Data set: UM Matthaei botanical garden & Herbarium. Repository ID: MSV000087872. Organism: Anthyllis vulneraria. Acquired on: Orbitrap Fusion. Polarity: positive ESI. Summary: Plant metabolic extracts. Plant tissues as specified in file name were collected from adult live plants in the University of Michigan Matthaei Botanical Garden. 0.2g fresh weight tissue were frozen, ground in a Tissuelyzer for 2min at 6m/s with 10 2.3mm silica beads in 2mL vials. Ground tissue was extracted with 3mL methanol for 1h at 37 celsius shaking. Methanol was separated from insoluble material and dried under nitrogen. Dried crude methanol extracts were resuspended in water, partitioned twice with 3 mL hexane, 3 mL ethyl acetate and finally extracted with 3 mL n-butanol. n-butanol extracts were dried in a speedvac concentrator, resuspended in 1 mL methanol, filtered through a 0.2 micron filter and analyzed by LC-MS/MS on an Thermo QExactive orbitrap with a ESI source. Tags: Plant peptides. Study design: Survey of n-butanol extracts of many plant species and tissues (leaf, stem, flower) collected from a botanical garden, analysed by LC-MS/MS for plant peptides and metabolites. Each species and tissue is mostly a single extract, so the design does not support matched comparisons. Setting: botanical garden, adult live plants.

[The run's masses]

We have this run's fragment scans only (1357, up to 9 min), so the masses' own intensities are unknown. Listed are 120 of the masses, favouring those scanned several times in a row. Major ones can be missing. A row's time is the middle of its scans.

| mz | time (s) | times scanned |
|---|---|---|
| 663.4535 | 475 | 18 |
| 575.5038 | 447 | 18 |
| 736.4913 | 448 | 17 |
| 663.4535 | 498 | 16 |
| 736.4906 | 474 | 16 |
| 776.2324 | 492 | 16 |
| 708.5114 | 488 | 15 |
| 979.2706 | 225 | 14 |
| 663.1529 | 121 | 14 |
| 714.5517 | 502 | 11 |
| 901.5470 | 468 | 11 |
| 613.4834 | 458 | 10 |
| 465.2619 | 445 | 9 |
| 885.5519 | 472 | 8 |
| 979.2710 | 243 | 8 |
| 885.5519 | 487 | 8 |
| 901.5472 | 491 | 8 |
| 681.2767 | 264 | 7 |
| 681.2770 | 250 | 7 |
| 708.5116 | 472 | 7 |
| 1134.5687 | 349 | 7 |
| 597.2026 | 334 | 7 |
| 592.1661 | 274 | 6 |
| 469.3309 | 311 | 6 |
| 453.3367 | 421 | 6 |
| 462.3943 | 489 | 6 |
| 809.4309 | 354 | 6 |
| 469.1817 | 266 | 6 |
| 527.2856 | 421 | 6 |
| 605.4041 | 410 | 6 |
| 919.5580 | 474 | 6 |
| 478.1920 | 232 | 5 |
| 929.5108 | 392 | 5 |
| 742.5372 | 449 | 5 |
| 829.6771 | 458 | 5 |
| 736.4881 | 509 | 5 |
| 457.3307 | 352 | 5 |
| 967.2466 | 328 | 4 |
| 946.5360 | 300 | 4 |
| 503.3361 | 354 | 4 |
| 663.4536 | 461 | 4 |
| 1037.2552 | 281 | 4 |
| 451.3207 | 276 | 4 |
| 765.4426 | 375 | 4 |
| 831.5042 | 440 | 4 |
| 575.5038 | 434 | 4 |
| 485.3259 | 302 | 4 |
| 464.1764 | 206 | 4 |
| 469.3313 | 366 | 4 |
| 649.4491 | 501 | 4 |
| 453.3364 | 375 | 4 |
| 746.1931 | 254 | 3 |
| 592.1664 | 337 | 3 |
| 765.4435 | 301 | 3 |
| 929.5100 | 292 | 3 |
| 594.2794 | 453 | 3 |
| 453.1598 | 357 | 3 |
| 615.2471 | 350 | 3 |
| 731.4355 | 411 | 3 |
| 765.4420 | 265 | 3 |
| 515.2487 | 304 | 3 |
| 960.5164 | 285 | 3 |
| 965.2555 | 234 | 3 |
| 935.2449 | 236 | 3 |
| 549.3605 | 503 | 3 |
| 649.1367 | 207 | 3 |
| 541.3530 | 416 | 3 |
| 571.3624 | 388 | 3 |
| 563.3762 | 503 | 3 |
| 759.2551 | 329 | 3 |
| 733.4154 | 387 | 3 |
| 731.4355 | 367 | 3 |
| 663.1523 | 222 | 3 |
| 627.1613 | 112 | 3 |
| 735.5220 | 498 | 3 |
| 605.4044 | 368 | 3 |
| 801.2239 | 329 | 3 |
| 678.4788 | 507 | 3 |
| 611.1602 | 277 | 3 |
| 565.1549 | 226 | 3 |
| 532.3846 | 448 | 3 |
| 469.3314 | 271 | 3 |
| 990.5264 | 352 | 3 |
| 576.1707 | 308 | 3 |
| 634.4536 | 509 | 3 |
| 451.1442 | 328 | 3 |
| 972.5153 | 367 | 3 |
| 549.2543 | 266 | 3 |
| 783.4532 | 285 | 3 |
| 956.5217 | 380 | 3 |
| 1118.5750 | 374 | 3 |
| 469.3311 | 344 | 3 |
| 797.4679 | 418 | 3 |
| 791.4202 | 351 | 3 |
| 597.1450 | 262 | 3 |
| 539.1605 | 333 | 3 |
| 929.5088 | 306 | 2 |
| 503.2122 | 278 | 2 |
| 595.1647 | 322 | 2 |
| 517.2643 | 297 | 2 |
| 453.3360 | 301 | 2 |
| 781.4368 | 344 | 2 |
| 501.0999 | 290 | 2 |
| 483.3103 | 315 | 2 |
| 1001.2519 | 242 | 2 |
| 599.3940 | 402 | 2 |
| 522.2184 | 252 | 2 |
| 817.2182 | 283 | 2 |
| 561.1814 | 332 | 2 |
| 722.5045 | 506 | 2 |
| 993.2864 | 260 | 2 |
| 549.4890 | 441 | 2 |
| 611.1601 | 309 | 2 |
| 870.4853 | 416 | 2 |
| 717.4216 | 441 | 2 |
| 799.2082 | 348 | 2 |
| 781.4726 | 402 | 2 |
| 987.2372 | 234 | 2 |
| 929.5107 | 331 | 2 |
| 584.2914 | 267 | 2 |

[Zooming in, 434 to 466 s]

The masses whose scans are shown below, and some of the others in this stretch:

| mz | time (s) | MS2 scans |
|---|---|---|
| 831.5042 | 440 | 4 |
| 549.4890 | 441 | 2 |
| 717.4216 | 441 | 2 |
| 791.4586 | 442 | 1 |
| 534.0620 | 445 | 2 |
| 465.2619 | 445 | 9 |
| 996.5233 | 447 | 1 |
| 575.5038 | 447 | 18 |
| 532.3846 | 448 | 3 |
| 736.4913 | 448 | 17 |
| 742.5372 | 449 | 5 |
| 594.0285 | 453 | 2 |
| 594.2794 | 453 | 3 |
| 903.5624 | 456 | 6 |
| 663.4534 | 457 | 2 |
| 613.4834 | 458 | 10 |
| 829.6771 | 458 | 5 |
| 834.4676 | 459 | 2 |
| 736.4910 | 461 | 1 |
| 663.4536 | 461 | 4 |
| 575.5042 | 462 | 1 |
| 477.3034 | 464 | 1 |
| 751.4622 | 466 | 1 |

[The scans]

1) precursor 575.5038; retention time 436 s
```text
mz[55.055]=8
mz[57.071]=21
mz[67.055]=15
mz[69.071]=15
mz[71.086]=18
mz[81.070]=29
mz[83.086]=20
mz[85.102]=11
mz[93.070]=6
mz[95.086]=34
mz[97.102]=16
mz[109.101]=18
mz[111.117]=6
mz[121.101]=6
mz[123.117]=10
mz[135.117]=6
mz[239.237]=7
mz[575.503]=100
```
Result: Ion C37H67O4+, likely [M+H-H2O]+ of C37H68O5; structure open. Likely class: Glycerolipids.

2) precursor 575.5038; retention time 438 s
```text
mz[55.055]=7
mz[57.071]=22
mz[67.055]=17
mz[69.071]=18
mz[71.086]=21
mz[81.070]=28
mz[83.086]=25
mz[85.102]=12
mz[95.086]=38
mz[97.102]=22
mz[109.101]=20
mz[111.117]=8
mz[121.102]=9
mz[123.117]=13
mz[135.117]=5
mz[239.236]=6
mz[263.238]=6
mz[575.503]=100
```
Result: Ion C37H67O4+, likely [M+H-H2O]+ of C37H68O5; structure open. Likely class: Glycerolipids.

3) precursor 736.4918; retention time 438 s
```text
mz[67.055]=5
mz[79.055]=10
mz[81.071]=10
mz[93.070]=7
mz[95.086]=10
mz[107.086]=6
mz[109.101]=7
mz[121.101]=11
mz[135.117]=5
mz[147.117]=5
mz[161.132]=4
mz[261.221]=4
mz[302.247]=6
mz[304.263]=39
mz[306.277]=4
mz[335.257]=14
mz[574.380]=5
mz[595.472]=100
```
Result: Lipid: PE 36:6 (C41H70NO8P, [M+H]+).

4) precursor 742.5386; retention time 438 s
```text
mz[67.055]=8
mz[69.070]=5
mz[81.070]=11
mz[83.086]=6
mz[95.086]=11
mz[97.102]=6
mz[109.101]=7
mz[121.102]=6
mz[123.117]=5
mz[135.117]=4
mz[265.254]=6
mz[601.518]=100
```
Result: Level 3: PE 36:3 | C41H76NO8P | [M+H]+.

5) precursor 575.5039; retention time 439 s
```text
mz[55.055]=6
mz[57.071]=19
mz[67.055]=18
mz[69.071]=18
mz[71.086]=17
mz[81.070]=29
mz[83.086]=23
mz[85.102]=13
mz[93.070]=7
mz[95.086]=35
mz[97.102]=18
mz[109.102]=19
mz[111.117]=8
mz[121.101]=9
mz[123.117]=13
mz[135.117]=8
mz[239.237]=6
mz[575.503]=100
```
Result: Ion C37H67O4+, likely [M+H-H2O]+ of C37H68O5; structure open. Likely class: Glycerolipids.

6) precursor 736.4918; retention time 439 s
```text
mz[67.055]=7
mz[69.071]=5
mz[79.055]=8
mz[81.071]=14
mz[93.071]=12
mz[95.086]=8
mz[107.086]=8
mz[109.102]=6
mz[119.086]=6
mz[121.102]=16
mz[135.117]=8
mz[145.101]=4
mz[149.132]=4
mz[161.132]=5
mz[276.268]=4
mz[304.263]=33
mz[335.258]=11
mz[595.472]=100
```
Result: phosphatidylethanolamine; PE 36:6; C41H70NO8P; [M+H]+.

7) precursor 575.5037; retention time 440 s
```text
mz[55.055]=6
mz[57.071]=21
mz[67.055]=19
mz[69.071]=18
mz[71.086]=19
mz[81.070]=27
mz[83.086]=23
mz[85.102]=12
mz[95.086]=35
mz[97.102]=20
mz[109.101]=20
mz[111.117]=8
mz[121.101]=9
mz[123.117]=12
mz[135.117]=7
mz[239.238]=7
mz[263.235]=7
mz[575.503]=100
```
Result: Ion C37H67O4+, likely [M+H-H2O]+ of C37H68O5; structure open. Likely class: Glycerolipids.

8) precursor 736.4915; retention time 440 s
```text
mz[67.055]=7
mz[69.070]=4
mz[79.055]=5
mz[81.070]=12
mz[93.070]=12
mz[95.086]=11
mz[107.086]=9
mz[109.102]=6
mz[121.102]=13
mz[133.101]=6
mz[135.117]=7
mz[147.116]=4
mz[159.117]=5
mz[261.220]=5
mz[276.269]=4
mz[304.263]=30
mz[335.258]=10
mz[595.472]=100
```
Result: [M+H]+ of PE 36:6, C41H70NO8P (rule-based lipid annotation).

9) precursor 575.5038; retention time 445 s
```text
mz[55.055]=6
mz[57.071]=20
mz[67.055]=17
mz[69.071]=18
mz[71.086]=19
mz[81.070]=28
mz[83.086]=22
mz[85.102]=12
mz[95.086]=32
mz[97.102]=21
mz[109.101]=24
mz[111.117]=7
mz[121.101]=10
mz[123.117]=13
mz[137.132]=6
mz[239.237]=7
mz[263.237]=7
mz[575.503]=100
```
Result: Ion C37H67O4+, likely [M+H-H2O]+ of C37H68O5; structure open.

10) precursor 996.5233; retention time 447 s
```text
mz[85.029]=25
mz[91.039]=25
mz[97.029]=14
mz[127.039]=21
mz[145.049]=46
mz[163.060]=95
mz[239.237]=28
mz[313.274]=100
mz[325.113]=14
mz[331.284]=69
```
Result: Low-mass fragments fit 97.029 C5H5O2+, 91.039 C3H7O3+, 85.029 C4H5O2+.

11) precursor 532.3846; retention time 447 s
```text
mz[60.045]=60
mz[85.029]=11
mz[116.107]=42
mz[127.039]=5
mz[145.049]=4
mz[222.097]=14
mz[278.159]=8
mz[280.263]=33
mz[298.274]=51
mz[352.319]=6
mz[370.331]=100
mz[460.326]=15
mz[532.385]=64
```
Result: Best ion formula, uncertain: C28H54NO8+.

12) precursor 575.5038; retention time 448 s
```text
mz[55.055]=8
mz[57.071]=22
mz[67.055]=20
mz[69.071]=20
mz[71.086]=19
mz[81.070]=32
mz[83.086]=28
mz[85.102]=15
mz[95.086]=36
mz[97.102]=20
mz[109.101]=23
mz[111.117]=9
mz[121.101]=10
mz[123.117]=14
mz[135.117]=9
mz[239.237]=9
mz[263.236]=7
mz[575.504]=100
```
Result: Ion C37H67O4+, likely [M+H-H2O]+ of C37H68O5; structure open.

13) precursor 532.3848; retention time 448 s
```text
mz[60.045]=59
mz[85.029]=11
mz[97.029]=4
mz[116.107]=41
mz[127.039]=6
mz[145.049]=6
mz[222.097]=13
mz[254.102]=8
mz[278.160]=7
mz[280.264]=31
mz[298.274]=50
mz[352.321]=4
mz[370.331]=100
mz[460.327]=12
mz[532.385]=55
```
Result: Best ion formula, uncertain: C28H54NO8+.

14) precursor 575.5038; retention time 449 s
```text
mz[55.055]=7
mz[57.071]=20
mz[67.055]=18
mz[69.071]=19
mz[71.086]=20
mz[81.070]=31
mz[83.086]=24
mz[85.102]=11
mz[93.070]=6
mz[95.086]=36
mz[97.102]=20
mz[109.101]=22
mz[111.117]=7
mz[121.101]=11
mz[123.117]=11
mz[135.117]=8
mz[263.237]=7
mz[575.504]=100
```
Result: Ion C37H67O4+, likely [M+H-H2O]+ of C37H68O5; structure open.

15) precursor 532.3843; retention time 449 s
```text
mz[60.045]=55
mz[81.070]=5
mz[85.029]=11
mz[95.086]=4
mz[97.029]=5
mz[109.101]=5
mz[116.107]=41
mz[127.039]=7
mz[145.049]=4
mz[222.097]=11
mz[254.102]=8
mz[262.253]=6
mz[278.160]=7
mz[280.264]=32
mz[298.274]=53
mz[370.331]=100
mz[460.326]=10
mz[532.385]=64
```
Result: Best ion formula, uncertain: C28H54NO8+.

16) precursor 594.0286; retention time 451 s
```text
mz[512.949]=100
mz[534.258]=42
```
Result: Likely inorganic or metal-containing ion.

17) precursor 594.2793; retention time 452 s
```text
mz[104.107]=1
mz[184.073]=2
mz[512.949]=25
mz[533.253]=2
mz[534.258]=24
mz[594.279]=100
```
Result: Mass differences fit C2H4O2 to 534.258. Low-mass fragments fit 104.107 C5H14NO+.

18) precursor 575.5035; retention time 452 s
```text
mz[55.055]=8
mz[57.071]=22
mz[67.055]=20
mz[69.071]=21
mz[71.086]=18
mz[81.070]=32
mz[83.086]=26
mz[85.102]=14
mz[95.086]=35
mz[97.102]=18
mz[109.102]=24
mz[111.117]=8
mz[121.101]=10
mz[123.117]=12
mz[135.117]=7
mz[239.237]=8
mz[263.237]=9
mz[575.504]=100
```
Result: Ion C37H67O4+, likely [M+H-H2O]+ of C37H68O5; structure open.

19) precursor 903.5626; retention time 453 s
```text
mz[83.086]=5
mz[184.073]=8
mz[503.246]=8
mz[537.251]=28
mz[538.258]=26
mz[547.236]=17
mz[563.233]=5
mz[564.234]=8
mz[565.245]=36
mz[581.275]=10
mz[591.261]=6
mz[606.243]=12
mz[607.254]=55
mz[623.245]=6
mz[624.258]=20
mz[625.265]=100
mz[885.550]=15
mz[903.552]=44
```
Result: [M+H]+ of C55H74N4O7; a weak lead is C=Cc1c(C)c2cc3nc(c4c5nc(cc6[nH]c(cc1[nH]2)c(C)c6CC)C(C)=C5C(=O)OC4(O)C(=O)OC)C(CCC(=O)OCC=C(C)CCCC(C)CCCC(C)CCCC(C)C)C3C or something close to it. Likely class: Tetrapyrroles and derivatives.

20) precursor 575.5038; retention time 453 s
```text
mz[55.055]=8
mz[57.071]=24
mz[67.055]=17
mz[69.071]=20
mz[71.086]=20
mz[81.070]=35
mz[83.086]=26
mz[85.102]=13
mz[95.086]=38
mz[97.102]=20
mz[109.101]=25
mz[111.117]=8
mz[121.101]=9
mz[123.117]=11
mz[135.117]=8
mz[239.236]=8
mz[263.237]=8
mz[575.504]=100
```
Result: Ion C37H67O4+, likely [M+H-H2O]+ of C37H68O5; structure open.

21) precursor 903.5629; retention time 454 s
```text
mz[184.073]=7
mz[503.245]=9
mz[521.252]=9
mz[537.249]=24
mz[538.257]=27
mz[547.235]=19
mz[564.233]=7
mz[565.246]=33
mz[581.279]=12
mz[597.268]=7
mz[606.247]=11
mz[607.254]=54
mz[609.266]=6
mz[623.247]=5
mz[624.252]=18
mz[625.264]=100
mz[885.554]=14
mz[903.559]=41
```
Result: [M+H]+ of C55H74N4O7; a weak lead is C=Cc1c(C)c2cc3nc(c4c5nc(cc6[nH]c(cc1[nH]2)c(C)c6CC)C(C)=C5C(=O)OC4(O)C(=O)OC)C(CCC(=O)OCC=C(C)CCCC(C)CCCC(C)CCCC(C)C)C3C or something close to it. Likely class: Tetrapyrroles and derivatives.

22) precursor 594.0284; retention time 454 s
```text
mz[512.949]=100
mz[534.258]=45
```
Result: Likely inorganic or metal-containing ion.

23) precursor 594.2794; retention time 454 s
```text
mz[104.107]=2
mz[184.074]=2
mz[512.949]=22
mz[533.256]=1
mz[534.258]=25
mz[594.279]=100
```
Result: Mass differences fit C2H4O2 to 534.258. Low-mass fragments fit 104.107 C5H14NO+.

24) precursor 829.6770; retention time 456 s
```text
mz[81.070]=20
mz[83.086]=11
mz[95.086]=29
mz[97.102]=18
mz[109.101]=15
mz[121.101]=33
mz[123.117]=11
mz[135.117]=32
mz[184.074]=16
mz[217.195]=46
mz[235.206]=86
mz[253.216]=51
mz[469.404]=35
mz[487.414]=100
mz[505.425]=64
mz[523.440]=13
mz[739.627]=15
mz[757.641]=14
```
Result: Best ion formula, uncertain: C48H93O10+.

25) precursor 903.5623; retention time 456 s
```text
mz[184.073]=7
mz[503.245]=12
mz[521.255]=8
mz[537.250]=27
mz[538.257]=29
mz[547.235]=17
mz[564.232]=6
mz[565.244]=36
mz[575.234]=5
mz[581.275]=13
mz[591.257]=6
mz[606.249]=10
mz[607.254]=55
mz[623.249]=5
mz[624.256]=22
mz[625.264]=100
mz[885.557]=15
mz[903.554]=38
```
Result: [M+H]+ of C55H74N4O7; a weak lead is C=Cc1c(C)c2cc3nc(c4c5nc(cc6[nH]c(cc1[nH]2)c(C)c6CC)C(C)=C5C(=O)OC4(O)C(=O)OC)C(CCC(=O)OCC=C(C)CCCC(C)CCCC(C)CCCC(C)C)C3C or something close to it. Likely class: Tetrapyrroles and derivatives.

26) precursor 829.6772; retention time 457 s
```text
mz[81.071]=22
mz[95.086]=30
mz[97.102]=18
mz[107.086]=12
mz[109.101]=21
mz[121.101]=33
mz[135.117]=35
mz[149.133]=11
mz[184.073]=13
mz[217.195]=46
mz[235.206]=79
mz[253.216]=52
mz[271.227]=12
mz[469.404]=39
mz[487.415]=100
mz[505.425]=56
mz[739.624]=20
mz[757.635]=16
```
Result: Best ion formula, uncertain: C48H93O10+.

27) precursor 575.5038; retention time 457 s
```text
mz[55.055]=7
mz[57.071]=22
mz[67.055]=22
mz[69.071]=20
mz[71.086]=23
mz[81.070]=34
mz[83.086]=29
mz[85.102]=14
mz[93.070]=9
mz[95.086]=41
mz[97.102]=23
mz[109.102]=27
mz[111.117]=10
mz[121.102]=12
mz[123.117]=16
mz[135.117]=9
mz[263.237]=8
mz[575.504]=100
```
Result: Ion C37H67O4+, likely [M+H-H2O]+ of C37H68O5; structure open.

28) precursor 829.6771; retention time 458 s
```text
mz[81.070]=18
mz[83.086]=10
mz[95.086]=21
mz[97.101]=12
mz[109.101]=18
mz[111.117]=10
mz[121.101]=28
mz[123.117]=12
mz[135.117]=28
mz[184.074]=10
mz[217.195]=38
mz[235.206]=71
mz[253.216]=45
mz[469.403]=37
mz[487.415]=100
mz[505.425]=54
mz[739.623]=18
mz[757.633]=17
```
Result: Best ion formula, uncertain: C48H93O10+.

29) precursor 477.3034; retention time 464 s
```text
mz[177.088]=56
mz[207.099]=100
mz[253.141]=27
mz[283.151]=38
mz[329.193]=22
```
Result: Unassigned.

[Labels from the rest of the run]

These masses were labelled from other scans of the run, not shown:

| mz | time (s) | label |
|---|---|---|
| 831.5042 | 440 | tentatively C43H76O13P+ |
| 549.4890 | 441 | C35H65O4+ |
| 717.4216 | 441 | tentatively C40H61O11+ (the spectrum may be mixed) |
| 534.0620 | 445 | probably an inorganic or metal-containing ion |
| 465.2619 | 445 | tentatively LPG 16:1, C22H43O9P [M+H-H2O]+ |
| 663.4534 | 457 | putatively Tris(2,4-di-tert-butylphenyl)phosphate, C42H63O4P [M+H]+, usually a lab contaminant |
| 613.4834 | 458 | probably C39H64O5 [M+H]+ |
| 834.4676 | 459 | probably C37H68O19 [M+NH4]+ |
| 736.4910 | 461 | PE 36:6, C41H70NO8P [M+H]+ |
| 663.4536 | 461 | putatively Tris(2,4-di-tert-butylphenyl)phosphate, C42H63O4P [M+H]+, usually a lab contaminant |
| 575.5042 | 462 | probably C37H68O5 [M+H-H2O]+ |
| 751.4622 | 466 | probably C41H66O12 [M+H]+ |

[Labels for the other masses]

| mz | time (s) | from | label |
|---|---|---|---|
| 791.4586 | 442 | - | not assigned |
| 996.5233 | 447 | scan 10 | not assigned |
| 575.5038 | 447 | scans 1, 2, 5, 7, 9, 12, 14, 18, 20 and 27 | probably C37H68O5 [M+H-H2O]+ |
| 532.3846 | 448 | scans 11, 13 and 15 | tentatively C28H54NO8+ |
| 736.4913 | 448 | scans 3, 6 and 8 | PE 36:6, C41H70NO8P [M+H]+ |
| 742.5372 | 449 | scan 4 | PE 36:3, C41H76NO8P [M+H]+ |
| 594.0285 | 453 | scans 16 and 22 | probably an inorganic or metal-containing ion |
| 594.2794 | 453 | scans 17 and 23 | not assigned |
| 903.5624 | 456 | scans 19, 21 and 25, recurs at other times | tentatively C=Cc1c(C)c2cc3nc(c4c5nc(cc6[nH]c(cc1[nH]2)c(C)c6CC)C(C)=C5C(=O)OC4(O)C(=O)OC)C(CCC(=O)OCC=C(C)CCCC(C)CCCC(C)CCCC(C)C)C3C or an isomer, C55H74N4O7 [M+H]+ (perhaps background, or a peak's tail) |
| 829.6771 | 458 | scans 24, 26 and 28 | tentatively C48H93O10+ |
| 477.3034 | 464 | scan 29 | not assigned |